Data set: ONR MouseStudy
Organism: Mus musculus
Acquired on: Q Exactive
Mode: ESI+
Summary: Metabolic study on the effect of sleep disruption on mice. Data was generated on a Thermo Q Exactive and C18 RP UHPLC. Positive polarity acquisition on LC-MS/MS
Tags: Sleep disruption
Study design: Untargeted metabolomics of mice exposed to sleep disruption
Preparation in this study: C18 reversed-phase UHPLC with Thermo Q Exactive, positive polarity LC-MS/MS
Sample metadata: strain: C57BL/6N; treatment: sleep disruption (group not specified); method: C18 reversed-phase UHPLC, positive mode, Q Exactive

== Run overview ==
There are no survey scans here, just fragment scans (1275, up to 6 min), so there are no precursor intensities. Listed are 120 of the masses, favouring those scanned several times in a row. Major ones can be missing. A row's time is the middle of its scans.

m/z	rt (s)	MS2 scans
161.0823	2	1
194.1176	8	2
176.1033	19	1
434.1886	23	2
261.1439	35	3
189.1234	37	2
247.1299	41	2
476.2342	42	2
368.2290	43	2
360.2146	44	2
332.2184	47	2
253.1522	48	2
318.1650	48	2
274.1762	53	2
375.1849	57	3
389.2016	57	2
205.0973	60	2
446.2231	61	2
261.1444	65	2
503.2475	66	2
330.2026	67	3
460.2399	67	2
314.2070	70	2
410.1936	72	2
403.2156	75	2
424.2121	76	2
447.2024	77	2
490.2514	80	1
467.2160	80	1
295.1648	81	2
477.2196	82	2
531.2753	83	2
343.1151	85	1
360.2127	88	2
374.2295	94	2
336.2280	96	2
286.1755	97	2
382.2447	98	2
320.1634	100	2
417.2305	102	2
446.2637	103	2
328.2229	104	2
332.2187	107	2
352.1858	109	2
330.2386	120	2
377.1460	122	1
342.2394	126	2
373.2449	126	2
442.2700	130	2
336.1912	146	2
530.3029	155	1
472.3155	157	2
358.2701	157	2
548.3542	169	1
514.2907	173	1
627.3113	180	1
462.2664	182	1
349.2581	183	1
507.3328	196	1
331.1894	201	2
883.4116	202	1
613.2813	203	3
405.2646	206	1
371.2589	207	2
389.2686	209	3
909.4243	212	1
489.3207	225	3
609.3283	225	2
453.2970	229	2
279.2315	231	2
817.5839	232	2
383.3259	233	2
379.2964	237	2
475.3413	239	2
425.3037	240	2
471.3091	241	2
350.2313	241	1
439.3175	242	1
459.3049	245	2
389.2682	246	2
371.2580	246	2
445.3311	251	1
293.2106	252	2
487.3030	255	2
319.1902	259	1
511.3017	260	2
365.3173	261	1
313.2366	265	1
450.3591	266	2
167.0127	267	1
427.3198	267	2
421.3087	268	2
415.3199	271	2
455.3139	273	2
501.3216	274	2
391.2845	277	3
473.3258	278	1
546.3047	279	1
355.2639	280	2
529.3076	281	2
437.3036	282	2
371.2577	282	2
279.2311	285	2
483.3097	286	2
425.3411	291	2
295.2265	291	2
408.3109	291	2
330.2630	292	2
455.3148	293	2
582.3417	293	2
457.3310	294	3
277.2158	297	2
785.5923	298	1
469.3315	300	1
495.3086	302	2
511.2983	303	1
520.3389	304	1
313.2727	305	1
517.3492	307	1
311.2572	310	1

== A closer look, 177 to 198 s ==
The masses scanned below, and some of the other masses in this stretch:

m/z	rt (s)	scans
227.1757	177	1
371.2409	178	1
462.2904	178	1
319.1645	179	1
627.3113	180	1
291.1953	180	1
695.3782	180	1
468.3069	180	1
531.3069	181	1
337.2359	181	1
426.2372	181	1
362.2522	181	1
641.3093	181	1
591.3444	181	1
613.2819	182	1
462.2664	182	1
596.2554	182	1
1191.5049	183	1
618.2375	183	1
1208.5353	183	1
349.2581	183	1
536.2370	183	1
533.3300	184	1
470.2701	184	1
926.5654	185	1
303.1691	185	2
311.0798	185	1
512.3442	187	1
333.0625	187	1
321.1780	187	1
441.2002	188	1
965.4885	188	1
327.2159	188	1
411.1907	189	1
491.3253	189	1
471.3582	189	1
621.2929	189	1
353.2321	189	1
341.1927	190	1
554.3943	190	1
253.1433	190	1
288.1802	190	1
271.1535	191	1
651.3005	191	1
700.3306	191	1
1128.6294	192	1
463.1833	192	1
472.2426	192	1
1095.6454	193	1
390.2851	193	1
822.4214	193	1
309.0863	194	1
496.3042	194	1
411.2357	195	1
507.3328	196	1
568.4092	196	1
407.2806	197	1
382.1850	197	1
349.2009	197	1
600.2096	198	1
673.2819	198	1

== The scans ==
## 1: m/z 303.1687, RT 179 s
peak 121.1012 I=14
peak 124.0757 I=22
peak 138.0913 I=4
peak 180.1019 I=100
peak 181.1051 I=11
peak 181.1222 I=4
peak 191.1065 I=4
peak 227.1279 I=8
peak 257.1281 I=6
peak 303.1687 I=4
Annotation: Ion formula probably C17H23N2O3+.
Fragment ions: 303.1687 C17H23N2O3+ (precursor); 257.1281 C15H17N2O2+ loss of C2H6O; 191.1065 C12H15O2+; 180.1019 C10H14NO2+; 124.0757 C7H10NO+; 121.1012 C9H13+

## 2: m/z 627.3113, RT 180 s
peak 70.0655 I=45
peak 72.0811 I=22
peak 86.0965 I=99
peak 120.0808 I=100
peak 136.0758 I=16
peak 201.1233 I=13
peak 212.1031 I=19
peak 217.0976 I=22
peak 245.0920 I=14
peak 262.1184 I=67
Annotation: Fragments with one fitting formula: 86.0965 C5H12N+, 72.0811 C4H10N+, 70.0655 C4H8N+. Often a marker: 86.0965 (leucine or isoleucine immonium), 70.0655 (proline immonium); isomers are possible. No formula scored well. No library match.

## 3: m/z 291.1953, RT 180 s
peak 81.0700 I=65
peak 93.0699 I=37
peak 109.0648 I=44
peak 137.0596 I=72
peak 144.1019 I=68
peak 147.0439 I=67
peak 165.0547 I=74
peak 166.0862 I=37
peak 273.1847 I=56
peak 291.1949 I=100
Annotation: Mass differences fit H2O to 273.1847. Fragments with one fitting formula: 93.0699 C7H9+, 81.0700 C6H9+. No formula scored well. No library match.

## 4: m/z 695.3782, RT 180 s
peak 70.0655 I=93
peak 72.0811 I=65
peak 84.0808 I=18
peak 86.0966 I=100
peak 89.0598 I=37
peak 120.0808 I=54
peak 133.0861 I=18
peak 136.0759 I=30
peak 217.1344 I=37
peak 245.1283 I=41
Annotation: Likely formula C36H50N6O8 ([M+H]+, ion C36H51N6O8+). Class: Polypeptides. A better scan would help confirm this.
Ranked candidates for C36H50N6O8 [M+H]+: CC(NC(=O)C(N)Cc1ccc(O)cc1)C(=O)N1CCCC1C(=O)NC(Cc1ccccc1)C(=O)NC(C(=O)NC(C(=O)O)C(C)C)C(C)C (in silico) (18%); not listed (82%)
Fragment ions: 245.1283 C14H17N2O2+; 217.1344 C13H17N2O+; 136.0759 C8H10NO+; 86.0966 C5H12N+; 84.0808 C5H10N+; 72.0811 C4H10N+; 70.0655 C4H8N+

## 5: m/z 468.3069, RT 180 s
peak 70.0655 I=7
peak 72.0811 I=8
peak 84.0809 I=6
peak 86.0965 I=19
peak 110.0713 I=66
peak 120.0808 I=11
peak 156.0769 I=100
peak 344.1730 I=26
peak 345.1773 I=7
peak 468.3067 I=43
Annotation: Likely formula C24H41N3O6 ([M+H]+, ion C24H42N3O6+). A better scan would help confirm this.
Fragment ions: 468.3067 C24H42N3O6+ (precursor); 156.0769 C6H10N3O2+; 110.0713 C5H8N3+; 86.0965 C5H12N+; 84.0809 C5H10N+; 72.0811 C4H10N+; 70.0655 C4H8N+

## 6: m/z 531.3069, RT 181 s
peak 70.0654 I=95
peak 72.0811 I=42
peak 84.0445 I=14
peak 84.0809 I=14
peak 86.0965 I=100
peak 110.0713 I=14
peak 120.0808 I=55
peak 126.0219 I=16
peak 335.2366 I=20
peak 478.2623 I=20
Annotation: Fragments with one fitting formula: 86.0965 C5H12N+, 84.0809 C5H10N+, 84.0445 C4H6NO+, 72.0811 C4H10N+, 70.0654 C4H8N+. Often a marker: 86.0965 (leucine or isoleucine immonium), 70.0654 (proline immonium); isomers are possible. No formula scored well. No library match.

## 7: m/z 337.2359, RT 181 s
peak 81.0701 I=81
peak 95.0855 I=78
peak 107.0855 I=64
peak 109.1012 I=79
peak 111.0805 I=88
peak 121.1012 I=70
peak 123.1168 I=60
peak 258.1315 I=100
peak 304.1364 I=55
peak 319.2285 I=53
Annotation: Fragments with one fitting formula: 123.1168 C9H15+, 121.1012 C9H13+, 109.1012 C8H13+, 107.0855 C8H11+, 95.0855 C7H11+, 81.0701 C6H9+. No formula scored well. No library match.

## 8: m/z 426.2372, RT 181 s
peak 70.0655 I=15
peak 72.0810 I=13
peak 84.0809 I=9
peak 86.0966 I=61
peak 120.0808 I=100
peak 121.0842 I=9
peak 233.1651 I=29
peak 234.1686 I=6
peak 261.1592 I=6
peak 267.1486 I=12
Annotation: Likely formula C24H31N3O4 ([M+H]+, ion C24H32N3O4+). Class: Polypeptides.
Ranked candidates for C24H31N3O4 [M+H]+: Phe-Leu-Phe, CC(C)CC(NC(=O)C(N)Cc1ccccc1)C(=O)NC(Cc1ccccc1)C(=O)O (25%); Leu-Phe-Phe, CC(C)CC(N)C(=O)NC(Cc1ccccc1)C(=O)NC(Cc1ccccc1)C(=O)O (14%); Phe-Phe-Leu, CC(C)CC(NC(=O)C(Cc1ccccc1)NC(=O)C(N)Cc1ccccc1)C(=O)O (4%); Phe-Ile-Phe, CCC(C)C(NC(=O)C(N)Cc1ccccc1)C(=O)NC(Cc1ccccc1)C(=O)O (3%); not listed (54%)
Fragment ions: 267.1486 C17H19N2O+; 261.1592 C15H21N2O2+; 233.1651 C14H21N2O+; 86.0966 C5H12N+; 84.0809 C5H10N+; 72.0810 C4H10N+; 70.0655 C4H8N+

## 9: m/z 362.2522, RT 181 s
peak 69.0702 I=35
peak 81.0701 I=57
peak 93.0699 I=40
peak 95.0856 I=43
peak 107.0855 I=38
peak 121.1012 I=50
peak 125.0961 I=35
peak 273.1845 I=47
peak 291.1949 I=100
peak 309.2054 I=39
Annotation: Composition C18H36NO6+; not identified further. A better scan would help confirm this.
Fragment ions: 309.2054 C18H29O4+ loss of 2 H2O + NH3; 291.1949 C18H27O3+; 273.1845 C18H25O2+; 125.0961 C8H13O+; 121.1012 C9H13+; 107.0855 C8H11+; 95.0856 C7H11+; 93.0699 C7H9+; 81.0701 C6H9+; 69.0702 C5H9+

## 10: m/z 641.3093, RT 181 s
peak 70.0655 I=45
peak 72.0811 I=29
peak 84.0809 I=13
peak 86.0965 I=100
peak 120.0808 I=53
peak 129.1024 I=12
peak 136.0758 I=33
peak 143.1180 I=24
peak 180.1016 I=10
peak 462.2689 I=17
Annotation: Fragments with one fitting formula: 86.0965 C5H12N+, 84.0809 C5H10N+, 72.0811 C4H10N+, 70.0655 C4H8N+. Often a marker: 86.0965 (leucine or isoleucine immonium), 70.0655 (proline immonium); isomers are possible. No formula scored well. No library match.

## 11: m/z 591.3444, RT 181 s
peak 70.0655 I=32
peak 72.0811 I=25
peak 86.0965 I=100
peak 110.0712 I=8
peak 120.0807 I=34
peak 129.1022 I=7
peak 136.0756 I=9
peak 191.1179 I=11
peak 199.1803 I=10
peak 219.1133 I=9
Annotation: Fragments with one fitting formula: 86.0965 C5H12N+, 72.0811 C4H10N+, 70.0655 C4H8N+. Often a marker: 86.0965 (leucine or isoleucine immonium), 70.0655 (proline immonium); isomers are possible. No formula scored well. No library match.

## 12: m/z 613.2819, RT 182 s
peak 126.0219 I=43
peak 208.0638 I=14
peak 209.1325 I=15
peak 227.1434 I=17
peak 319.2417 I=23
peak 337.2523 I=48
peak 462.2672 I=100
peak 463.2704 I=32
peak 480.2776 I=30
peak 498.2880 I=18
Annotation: [M+NH4]+ of C26H45NO10S2; a weak lead is 3-Sulfocholyltaurine, CC(CCC(=O)NCCS(=O)(=O)O)C1CCC2C3C(O)CC4CC(OS(=O)(=O)O)CCC4(C)C3CC(O)C12C or something close to it. Class: Steroids and steroid derivatives.
Ranked candidates for C26H45NO10S2 [M+NH4]+: 3-Sulfocholyltaurine, CC(CCC(=O)NCCS(=O)(=O)O)C1CCC2C3C(O)CC4CC(OS(=O)(=O)O)CCC4(C)C3CC(O)C12C (28%); CC(CCC(=O)NCCS(=O)(=O)O)C1CCC2C3C(OS(=O)(=O)O)CC4CC(O)CCC4(C)C3CC(O)C12C (14%); CC(CCC(=O)NCCS(=O)(=O)O)C1CCC2C3C(O)CC4CC(O)CCC4(C)C3CC(OS(=O)(=O)O)C12C (in silico) (3%); not listed (55%)
Fragment ions: 480.2776 C22H42NO10+; 462.2672 C22H40NO9+; 227.1434 C16H19O+; 208.0638 C7H14NO4S+; 126.0219 C2H8NO3S+

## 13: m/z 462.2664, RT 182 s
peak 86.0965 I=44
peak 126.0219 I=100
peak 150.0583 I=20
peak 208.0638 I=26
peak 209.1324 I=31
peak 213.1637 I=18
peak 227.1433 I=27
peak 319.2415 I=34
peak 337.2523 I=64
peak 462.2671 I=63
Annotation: Ion formula probably C26H40NO4S+.
Fragment ions: 462.2671 C26H40NO4S+ (precursor); 337.2523 C24H33O+; 319.2415 C24H31+; 227.1433 C16H19O+; 213.1637 C16H21+; 209.1324 C16H17+; 208.0638 C7H14NO4S+; 150.0583 C5H12NO2S+; 126.0219 C2H8NO3S+; 86.0965 C5H12N+

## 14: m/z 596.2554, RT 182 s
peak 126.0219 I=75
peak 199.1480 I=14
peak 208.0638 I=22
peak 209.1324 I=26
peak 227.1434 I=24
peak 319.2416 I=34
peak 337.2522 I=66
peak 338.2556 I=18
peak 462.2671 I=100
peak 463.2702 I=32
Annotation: Appears at about the same time as scan 12, and together they fit one molecule, C26H45NO10S2, as [M+NH4]+ there and [M+H]+ here. [M+H]+ of C26H45NO10S2; a weak lead is 3-Sulfocholyltaurine, CC(CCC(=O)NCCS(=O)(=O)O)C1CCC2C3C(O)CC4CC(OS(=O)(=O)O)CCC4(C)C3CC(O)C12C or something close to it.
Ranked candidates for C26H45NO10S2 [M+H]+: 3-Sulfocholyltaurine, CC(CCC(=O)NCCS(=O)(=O)O)C1CCC2C3C(O)CC4CC(OS(=O)(=O)O)CCC4(C)C3CC(O)C12C (40%); CC(CCC(=O)NCCS(=O)(=O)O)C1CCC2C3C(OS(=O)(=O)O)CC4CC(O)CCC4(C)C3CC(O)C12C (13%); CC(CCC(=O)NCCS(=O)(=O)O)C1CCC2C3C(OS(=O)(=O)O)C(O)C4CC(O)CCC4(C)C3CCC12C (6%); not listed (41%)
Fragment ions: 462.2671 C22H40NO9+; 337.2522 C24H33O+; 319.2416 C24H31+; 227.1434 C16H19O+; 209.1324 C16H17+; 208.0638 C7H14NO4S+; 199.1480 C15H19+; 126.0219 C2H8NO3S+

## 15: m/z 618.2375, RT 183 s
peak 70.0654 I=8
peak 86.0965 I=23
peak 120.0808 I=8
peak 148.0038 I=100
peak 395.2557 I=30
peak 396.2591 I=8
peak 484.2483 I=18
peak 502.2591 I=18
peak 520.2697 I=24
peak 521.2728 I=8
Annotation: Elutes with scan 12, and together they fit one molecule, C26H45NO10S2, as [M+NH4]+ there and [M+Na]+ here. [M+Na]+ of C26H45NO10S2; a weak lead is 3-Sulfocholyltaurine, CC(CCC(=O)NCCS(=O)(=O)O)C1CCC2C3C(O)CC4CC(OS(=O)(=O)O)CCC4(C)C3CC(O)C12C or something close to it.
Ranked candidates for C26H45NO10S2 [M+Na]+: 3-Sulfocholyltaurine, CC(CCC(=O)NCCS(=O)(=O)O)C1CCC2C3C(O)CC4CC(OS(=O)(=O)O)CCC4(C)C3CC(O)C12C (14%); CC(CCC(=O)NCCS(=O)(=O)O)C1CCC2C3C(OS(=O)(=O)O)CC4CC(O)CCC4(C)C3CC(O)C12C (9%); CC(CCC(=O)NCCS(=O)(=O)O)C1CCC2C3C(OS(=O)(=O)O)C(O)C4CC(O)CCC4(C)C3CCC12C (7%); not listed (70%)
Fragment ions: 520.2697 C26H43NNaO6S+ loss of H2O4S; 86.0965 C5H12N+; 70.0654 C4H8N+

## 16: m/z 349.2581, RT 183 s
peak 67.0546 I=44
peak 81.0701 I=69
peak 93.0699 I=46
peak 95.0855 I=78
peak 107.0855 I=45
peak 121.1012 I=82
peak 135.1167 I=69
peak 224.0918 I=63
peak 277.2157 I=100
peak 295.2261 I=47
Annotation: Mass differences fit 3 H2O to 295.2261. Fragments with one fitting formula: 135.1167 C10H15+, 121.1012 C9H13+, 107.0855 C8H11+, 95.0855 C7H11+, 93.0699 C7H9+, 81.0701 C6H9+, 67.0546 C5H7+. No formula scored well. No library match.

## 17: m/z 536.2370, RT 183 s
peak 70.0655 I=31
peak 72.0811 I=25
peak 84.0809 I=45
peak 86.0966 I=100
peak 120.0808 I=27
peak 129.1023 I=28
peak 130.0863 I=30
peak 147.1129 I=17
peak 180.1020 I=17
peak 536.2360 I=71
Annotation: Fragments with one fitting formula: 147.1129 C6H15N2O2+, 86.0966 C5H12N+, 84.0809 C5H10N+, 72.0811 C4H10N+, 70.0655 C4H8N+. Often a marker: 86.0966 (leucine or isoleucine immonium), 84.0809 (lysine or pipecolate immonium), 70.0655 (proline immonium); isomers are possible. No formula scored well. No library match.

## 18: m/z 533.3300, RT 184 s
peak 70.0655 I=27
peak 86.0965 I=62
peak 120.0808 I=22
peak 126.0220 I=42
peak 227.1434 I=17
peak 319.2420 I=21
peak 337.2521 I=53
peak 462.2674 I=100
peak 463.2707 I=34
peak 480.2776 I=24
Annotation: Ion formula probably C26H46N4NaO6+. Another ion of the same compound would help confirm this.
Fragment ions: 462.2674 C23H39N2NaO6+•; 319.2420 C24H31+; 227.1434 C16H19O+; 86.0965 C5H12N+; 70.0655 C4H8N+

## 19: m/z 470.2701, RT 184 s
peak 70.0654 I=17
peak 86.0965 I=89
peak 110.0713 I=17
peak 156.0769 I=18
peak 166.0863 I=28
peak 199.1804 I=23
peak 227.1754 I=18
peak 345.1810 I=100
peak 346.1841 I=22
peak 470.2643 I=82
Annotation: Fragments with one fitting formula: 86.0965 C5H12N+, 70.0654 C4H8N+. Often a marker: 86.0965 (leucine or isoleucine immonium), 70.0654 (proline immonium); isomers are possible. No formula scored well. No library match.

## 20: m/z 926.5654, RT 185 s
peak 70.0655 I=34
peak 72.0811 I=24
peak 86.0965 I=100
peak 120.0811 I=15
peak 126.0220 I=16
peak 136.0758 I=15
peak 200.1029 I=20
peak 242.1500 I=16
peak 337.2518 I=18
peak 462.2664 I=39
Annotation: Fragments with one fitting formula: 86.0965 C5H12N+, 72.0811 C4H10N+, 70.0655 C4H8N+. Often a marker: 86.0965 (leucine or isoleucine immonium), 70.0655 (proline immonium); isomers are possible. No formula scored well. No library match.

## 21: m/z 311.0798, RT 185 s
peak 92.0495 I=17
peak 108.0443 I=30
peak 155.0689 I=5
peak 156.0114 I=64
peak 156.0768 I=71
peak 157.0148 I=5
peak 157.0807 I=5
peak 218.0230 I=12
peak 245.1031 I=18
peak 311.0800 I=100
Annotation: [M+H]+, C12H14N4O4S, COc1nc(NS(=O)(=O)c2ccc(N)cc2)cc(OC)n1, Sulfadimethoxine [level 2] The isomer Sulfadoxine (COc1ncnc(NS(=O)(=O)c2ccc(N)cc2)c1OC) fits about as well.
Fragment ions: 311.0800 C12H15N4O4S+ (precursor); 245.1031 C12H13N4O2+ loss of H2O2S; 218.0230 C6H8N3O4S+ loss of C6H7N; 156.0768 C6H10N3O2+; 156.0114 C6H6NO2S+; 108.0443 C6H6NO+; 92.0495 C6H6N+

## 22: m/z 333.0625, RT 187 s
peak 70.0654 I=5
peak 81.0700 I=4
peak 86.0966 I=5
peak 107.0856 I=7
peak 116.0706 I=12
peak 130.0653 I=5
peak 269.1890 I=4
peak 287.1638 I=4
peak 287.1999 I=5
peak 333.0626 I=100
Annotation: Comes out with scan 21, and the two masses fit one molecule, C12H14N4O4S, as [M+H]+ there and [M+Na]+ here. [M+Na]+ of C12H14N4O4S, probably Sulfadimethoxine, COc1cc(NS(=O)(=O)c2ccc(N)cc2)nc(OC)n1. Class: Benzene and substituted derivatives. Another ion of the same compound would help confirm this.
Fragment ions: 333.0626 C12H14N4NaO4S+ (precursor); 130.0653 C9H8N+; 116.0706 C5H10NO2+; 107.0856 C8H11+; 81.0700 C6H9+; 70.0654 C4H8N+

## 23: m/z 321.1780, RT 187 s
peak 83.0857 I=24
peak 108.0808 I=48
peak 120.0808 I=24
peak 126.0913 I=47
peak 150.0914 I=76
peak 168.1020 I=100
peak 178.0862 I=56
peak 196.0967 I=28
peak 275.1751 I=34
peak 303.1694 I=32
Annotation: Fragments with one fitting formula: 108.0808 C7H10N+, 83.0857 C6H11+. Formula candidates: C15H26N2NaO4+, score 0.12. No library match.

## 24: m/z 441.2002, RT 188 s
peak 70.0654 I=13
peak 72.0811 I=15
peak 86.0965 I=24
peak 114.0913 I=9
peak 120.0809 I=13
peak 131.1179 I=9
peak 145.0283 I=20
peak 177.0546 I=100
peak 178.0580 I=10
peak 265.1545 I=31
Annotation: [M+H]+ of C24H28N2O6, probably Diferuloyl putrescine, COc1cc(C=CC(=O)NCCCCNC(=O)C=Cc2ccc(O)c(OC)c2)ccc1O. Class: Cinnamic acids and derivatives.
Ranked candidates for C24H28N2O6 [M+H]+: Diferuloyl putrescine, COc1cc(C=CC(=O)NCCCCNC(=O)C=Cc2ccc(O)c(OC)c2)ccc1O (88%); not listed (12%)
Fragment ions: 265.1545 C14H21N2O3+ (piece *NCCCCNC(=O)C=Cc1ccc(O)c(OC)c1); 177.0546 C10H9O3+ feruloyl acylium; 145.0283 C9H5O2+; 131.1179 C6H15N2O+; 114.0913 C6H12NO+; 86.0965 C5H12N+; 72.0811 C4H10N+; 70.0654 C4H8N+

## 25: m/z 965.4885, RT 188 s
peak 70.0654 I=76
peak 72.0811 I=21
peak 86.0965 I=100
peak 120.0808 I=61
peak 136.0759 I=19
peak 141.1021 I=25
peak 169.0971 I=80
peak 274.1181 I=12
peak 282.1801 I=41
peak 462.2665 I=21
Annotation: Fragments with one fitting formula: 86.0965 C5H12N+, 72.0811 C4H10N+, 70.0654 C4H8N+. Often a marker: 86.0965 (leucine or isoleucine immonium), 70.0654 (proline immonium); isomers are possible. No formula scored well. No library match.

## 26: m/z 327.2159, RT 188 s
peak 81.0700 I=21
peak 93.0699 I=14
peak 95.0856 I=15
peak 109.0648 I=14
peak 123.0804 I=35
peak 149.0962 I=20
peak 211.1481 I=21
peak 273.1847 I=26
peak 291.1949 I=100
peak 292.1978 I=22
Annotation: Mass differences fit 2 H2O to 291.1949, 3 H2O to 273.1847. Fragments with one fitting formula: 95.0856 C7H11+, 93.0699 C7H9+, 81.0700 C6H9+. No formula scored well. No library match.

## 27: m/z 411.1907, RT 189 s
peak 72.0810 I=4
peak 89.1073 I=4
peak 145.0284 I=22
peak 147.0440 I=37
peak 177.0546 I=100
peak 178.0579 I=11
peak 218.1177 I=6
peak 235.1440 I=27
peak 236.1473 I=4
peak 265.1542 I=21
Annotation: [M+H]+ of C23H26N2O5, probably COc1cc(C=CC(=O)NCCCCNC(=O)C=Cc2ccc(O)cc2)ccc1O. Class: Cinnamic acids and derivatives.
Ranked candidates for C23H26N2O5 [M+H]+: COc1cc(C=CC(=O)NCCCCNC(=O)C=Cc2ccc(O)cc2)ccc1O (72%); Coumaroyl feruloylputrescine, COc1cc(C=CC(=O)N(CCCCN)C(=O)C=Cc2ccc(O)cc2)ccc1O (4%); not listed (24%)
Fragment ions: 265.1542 C14H21N2O3+; 235.1440 C13H19N2O2+ (piece *NCCCCNC(=O)C=Cc1ccc(O)cc1); 218.1177 C13H16NO2+ (piece *CCCCNC(=O)C=Cc1ccc(O)cc1); 177.0546 C10H9O3+ feruloyl acylium; 147.0440 C9H7O2+ coumaroyl acylium; 145.0284 C9H5O2+

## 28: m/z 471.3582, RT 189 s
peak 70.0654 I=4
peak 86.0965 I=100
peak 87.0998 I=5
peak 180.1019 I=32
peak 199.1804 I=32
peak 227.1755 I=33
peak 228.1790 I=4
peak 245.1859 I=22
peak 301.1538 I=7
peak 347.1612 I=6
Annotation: Fragments with one fitting formula: 86.0965 C5H12N+. Often a marker: 86.0965 (leucine or isoleucine immonium); isomers are possible. Formula candidates: C29H47N2O3+, score 0.44. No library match.

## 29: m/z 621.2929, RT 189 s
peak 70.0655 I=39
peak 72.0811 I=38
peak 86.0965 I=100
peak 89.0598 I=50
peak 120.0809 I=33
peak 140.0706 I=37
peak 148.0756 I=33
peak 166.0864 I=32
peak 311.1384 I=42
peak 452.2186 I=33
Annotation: Likely formula C33H40N4O8 ([M+H]+, ion C33H41N4O8+). Class: Tetrapyrroles and derivatives. A better scan would help confirm this.
Fragment ions: 452.2186 C25H30N3O5+; 311.1384 C18H19N2O3+; 166.0864 C9H12NO2+; 148.0756 C9H10NO+; 140.0706 C7H10NO2+; 86.0965 C5H12N+; 72.0811 C4H10N+; 70.0655 C4H8N+

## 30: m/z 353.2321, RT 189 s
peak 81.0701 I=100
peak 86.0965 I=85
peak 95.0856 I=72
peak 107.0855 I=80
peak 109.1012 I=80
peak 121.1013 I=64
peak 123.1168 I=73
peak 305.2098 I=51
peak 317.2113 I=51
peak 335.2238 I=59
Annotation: Mass differences fit 2 H2O to 317.2113. Fragments with one fitting formula: 123.1168 C9H15+, 121.1013 C9H13+, 109.1012 C8H13+, 107.0855 C8H11+, 95.0856 C7H11+, 86.0965 C5H12N+, 81.0701 C6H9+. Often a marker: 86.0965 (leucine or isoleucine immonium); isomers are possible. No formula scored well. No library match.

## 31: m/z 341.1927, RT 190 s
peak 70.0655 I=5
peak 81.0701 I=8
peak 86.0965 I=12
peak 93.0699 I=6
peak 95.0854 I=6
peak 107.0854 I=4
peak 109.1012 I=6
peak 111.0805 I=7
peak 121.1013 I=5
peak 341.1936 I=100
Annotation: Fragments with one fitting formula: 121.1013 C9H13+, 109.1012 C8H13+, 107.0854 C8H11+, 95.0854 C7H11+, 93.0699 C7H9+, 86.0965 C5H12N+, 81.0701 C6H9+, 70.0655 C4H8N+. Often a marker: 86.0965 (leucine or isoleucine immonium), 70.0655 (proline immonium); isomers are possible. No formula scored well. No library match.

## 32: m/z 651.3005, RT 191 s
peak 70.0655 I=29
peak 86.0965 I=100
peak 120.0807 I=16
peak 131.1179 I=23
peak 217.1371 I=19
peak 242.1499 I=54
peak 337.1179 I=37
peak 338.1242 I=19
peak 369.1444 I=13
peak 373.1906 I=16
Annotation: Ion formula probably C34H43N4O9+. A better scan would help confirm this.
Fragment ions: 373.1906 C24H25N2O2+; 369.1444 C20H21N2O5+; 338.1242 C16H20NO7+; 337.1179 C19H17N2O4+; 242.1499 C11H20N3O3+; 131.1179 C6H15N2O+; 86.0965 C5H12N+; 70.0655 C4H8N+

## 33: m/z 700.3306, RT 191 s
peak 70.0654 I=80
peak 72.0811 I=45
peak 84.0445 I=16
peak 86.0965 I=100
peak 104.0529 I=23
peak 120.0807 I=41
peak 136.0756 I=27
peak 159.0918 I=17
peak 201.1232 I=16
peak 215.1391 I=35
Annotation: Fragments with one fitting formula: 159.0918 C10H11N2+, 86.0965 C5H12N+, 84.0445 C4H6NO+, 72.0811 C4H10N+, 70.0654 C4H8N+. Often a marker: 159.0918 (tryptophan immonium), 86.0965 (leucine or isoleucine immonium), 84.0445 (glutamate or glutamine fragment); isomers are possible. No formula scored well. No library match.

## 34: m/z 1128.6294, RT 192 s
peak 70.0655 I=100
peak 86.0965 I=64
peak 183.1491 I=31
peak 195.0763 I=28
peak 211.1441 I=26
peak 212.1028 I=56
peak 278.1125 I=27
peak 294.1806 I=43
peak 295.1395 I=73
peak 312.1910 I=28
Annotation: Fragments with one fitting formula: 86.0965 C5H12N+, 70.0655 C4H8N+. Often a marker: 86.0965 (leucine or isoleucine immonium), 70.0655 (proline immonium); isomers are possible. No formula scored well. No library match.

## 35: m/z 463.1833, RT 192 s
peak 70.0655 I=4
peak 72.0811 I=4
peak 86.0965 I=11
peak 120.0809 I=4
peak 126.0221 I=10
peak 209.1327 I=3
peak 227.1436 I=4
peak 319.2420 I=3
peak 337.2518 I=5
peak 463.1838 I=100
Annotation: Appears at about the same time as scan 24, and together they fit one molecule, C24H28N2O6, as [M+H]+ there and [M+Na]+ here. [M+Na]+ of C24H28N2O6; best candidate, uncertain: Diferuloyl putrescine, COc1cc(C=CC(=O)NCCCCNC(=O)C=Cc2ccc(O)c(OC)c2)ccc1O.
Ranked candidates for C24H28N2O6 [M+Na]+: Diferuloyl putrescine, COc1cc(C=CC(=O)NCCCCNC(=O)C=Cc2ccc(O)c(OC)c2)ccc1O (60%); COc1ccc(C=CC(=O)NCCCCNC(=O)C=Cc2ccc(OC)c(O)c2)cc1O (5%); not listed (35%)
Fragment ions: 463.1838 C24H28N2NaO6+ (precursor); 227.1436 C16H19O+; 209.1327 C16H17+; 86.0965 C5H12N+; 72.0811 C4H10N+; 70.0655 C4H8N+

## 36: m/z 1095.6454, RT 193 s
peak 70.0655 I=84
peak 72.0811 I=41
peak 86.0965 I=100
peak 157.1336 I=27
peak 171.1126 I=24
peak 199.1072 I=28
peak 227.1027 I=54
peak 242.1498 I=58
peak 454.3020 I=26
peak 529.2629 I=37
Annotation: Ion formula probably C50H87N12O15+.
Fragment ions: 242.1498 C11H20N3O3+; 199.1072 C9H15N2O3+; 171.1126 C8H15N2O2+; 157.1336 C8H17N2O+; 86.0965 C5H12N+; 72.0811 C4H10N+; 70.0655 C4H8N+

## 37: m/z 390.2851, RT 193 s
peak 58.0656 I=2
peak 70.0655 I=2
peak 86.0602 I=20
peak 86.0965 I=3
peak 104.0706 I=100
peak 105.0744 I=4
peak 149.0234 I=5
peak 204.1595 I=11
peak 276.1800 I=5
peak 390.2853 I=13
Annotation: Ion formula probably C20H40NO6+. This spectrum alone may not be enough to confirm it.
Fragment ions: 390.2853 C20H40NO6+ (precursor); 276.1800 C13H26NO5+; 204.1595 C10H22NO3+; 149.0234 C8H5O3+

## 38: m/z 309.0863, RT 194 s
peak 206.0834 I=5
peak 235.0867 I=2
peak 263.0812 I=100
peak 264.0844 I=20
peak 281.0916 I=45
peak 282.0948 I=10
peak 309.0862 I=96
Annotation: [M+H]+ of C17H12N2O4, probably Flazin, O=C(O)c1cc2c([nH]c3ccccc32)c(-c2ccc(CO)o2)n1.
Ranked candidates for C17H12N2O4 [M+H]+: Flazin, O=C(O)c1cc2c([nH]c3ccccc32)c(-c2ccc(CO)o2)n1 (75%); not listed (25%)
Fragment ions: 309.0862 C17H13N2O4+ (precursor); 281.0916 C16H13N2O3+ loss of CO; 263.0812 C16H11N2O2+ loss of CH2O2

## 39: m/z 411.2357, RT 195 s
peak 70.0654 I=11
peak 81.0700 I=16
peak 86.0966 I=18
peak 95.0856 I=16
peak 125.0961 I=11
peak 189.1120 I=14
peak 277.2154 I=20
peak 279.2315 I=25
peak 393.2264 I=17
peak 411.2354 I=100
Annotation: Mass differences fit H2O to 393.2264. Fragments with one fitting formula: 95.0856 C7H11+, 86.0966 C5H12N+, 81.0700 C6H9+, 70.0654 C4H8N+. Often a marker: 86.0966 (leucine or isoleucine immonium), 70.0654 (proline immonium); isomers are possible. No formula scored well. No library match.

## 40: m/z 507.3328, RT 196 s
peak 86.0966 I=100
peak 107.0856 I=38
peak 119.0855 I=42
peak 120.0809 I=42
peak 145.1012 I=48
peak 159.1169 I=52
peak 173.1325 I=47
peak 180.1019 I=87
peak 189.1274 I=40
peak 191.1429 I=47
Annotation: Fragments with one fitting formula: 173.1325 C13H17+, 159.1169 C12H15+, 145.1012 C11H13+, 119.0855 C9H11+, 107.0856 C8H11+, 86.0966 C5H12N+. Often a marker: 86.0966 (leucine or isoleucine immonium); isomers are possible. Formula candidates: C30H43N4O3+, score 0.32. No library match.

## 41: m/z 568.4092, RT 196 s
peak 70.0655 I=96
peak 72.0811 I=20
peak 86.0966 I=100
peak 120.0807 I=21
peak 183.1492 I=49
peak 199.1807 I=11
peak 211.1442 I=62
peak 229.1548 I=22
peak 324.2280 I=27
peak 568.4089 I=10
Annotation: Fragments with one fitting formula: 86.0966 C5H12N+, 72.0811 C4H10N+, 70.0655 C4H8N+. Often a marker: 86.0966 (leucine or isoleucine immonium), 70.0655 (proline immonium); isomers are possible. Formula candidates: C34H54N3O4+, score 0.09. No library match.

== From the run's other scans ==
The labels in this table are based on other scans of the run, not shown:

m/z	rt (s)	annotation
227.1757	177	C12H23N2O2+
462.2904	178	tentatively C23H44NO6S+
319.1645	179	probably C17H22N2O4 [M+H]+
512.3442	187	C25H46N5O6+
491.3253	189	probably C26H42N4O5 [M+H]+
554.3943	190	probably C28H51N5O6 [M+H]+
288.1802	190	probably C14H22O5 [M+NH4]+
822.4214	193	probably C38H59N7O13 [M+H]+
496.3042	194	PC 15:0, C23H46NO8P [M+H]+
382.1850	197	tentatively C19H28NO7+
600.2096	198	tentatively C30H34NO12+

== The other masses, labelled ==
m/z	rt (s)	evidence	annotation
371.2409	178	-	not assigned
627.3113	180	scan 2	not assigned
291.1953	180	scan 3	not assigned
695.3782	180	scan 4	probably C36H50N6O8 [M+H]+
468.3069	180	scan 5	probably C24H41N3O6 [M+H]+
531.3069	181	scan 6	not assigned
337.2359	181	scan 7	not assigned
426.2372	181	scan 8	probably C24H31N3O4 [M+H]+
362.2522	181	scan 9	probably C18H36NO6+
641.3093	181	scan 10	not assigned
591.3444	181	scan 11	not assigned
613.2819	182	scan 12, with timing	probably [M+NH4]+ of the molecule that gives 596.2554 (tentatively 3-Sulfocholyltaurine or an isomer)
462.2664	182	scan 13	tentatively C26H40NO4S+
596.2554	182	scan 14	tentatively 3-Sulfocholyltaurine or an isomer, C26H45NO10S2 [M+H]+
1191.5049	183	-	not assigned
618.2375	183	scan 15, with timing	probably [M+Na]+ of the molecule that gives 596.2554 (tentatively 3-Sulfocholyltaurine or an isomer)
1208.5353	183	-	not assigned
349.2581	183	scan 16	not assigned
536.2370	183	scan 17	not assigned
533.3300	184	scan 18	tentatively C26H46N4NaO6+
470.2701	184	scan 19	not assigned
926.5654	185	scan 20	not assigned
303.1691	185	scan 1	tentatively C17H23N2O3+
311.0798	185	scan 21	putatively Sulfadimethoxine or an isomer, C12H14N4O4S [M+H]+, often an added standard
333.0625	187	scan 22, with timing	probably [M+Na]+ of the molecule that gives 311.0798 (putatively Sulfadimethoxine or an isomer), often an added standard
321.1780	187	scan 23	not assigned
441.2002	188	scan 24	likely Diferuloyl putrescine, C24H28N2O6 [M+H]+
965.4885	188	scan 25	not assigned
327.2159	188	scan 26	not assigned
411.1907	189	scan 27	likely COc1cc(C=CC(=O)NCCCCNC(=O)C=Cc2ccc(O)cc2)ccc1O, C23H26N2O5 [M+H]+
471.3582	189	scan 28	not assigned
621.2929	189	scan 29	probably C33H40N4O8 [M+H]+
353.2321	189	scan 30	not assigned
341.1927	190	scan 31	not assigned
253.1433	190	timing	probably [M+H-H2O]+ of the molecule that gives 288.1802 (C14H22O5)
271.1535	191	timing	probably [M+H]+ of the molecule that gives 288.1802 (C14H22O5)
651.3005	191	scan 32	tentatively C34H43N4O9+
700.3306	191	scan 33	not assigned
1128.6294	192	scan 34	not assigned
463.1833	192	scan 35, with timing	probably [M+Na]+ of the molecule that gives 441.2002 (likely Diferuloyl putrescine)
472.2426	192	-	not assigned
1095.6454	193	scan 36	tentatively C50H87N12O15+
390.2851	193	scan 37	tentatively C20H40NO6+
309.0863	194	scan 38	likely Flazin, C17H12N2O4 [M+H]+
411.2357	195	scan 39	not assigned
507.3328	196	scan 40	not assigned
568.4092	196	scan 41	not assigned
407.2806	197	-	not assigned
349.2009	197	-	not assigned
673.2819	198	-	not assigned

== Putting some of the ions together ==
- At 182 s, 3 masses probably come from one molecule, tentatively 3-Sulfocholyltaurine or an isomer (C26H45NO10S2): 596.2554 [M+H]+, 618.2375 [M+Na]+ and 613.2819 [M+NH4]+.
- At 185 s, 2 masses probably come from one molecule, putatively Sulfadimethoxine or an isomer (C12H14N4O4S), often an added standard: 311.0798 [M+H]+ and 333.0625 [M+Na]+.
- At 188 s, 2 masses probably come from one molecule, likely Diferuloyl putrescine (C24H28N2O6): 441.2002 [M+H]+ and 463.1833 [M+Na]+.
- At 190 s, 3 masses probably come from one molecule, C14H22O5: 288.1802 [M+NH4]+, 271.1535 [M+H]+ and 253.1433 [M+H-H2O]+.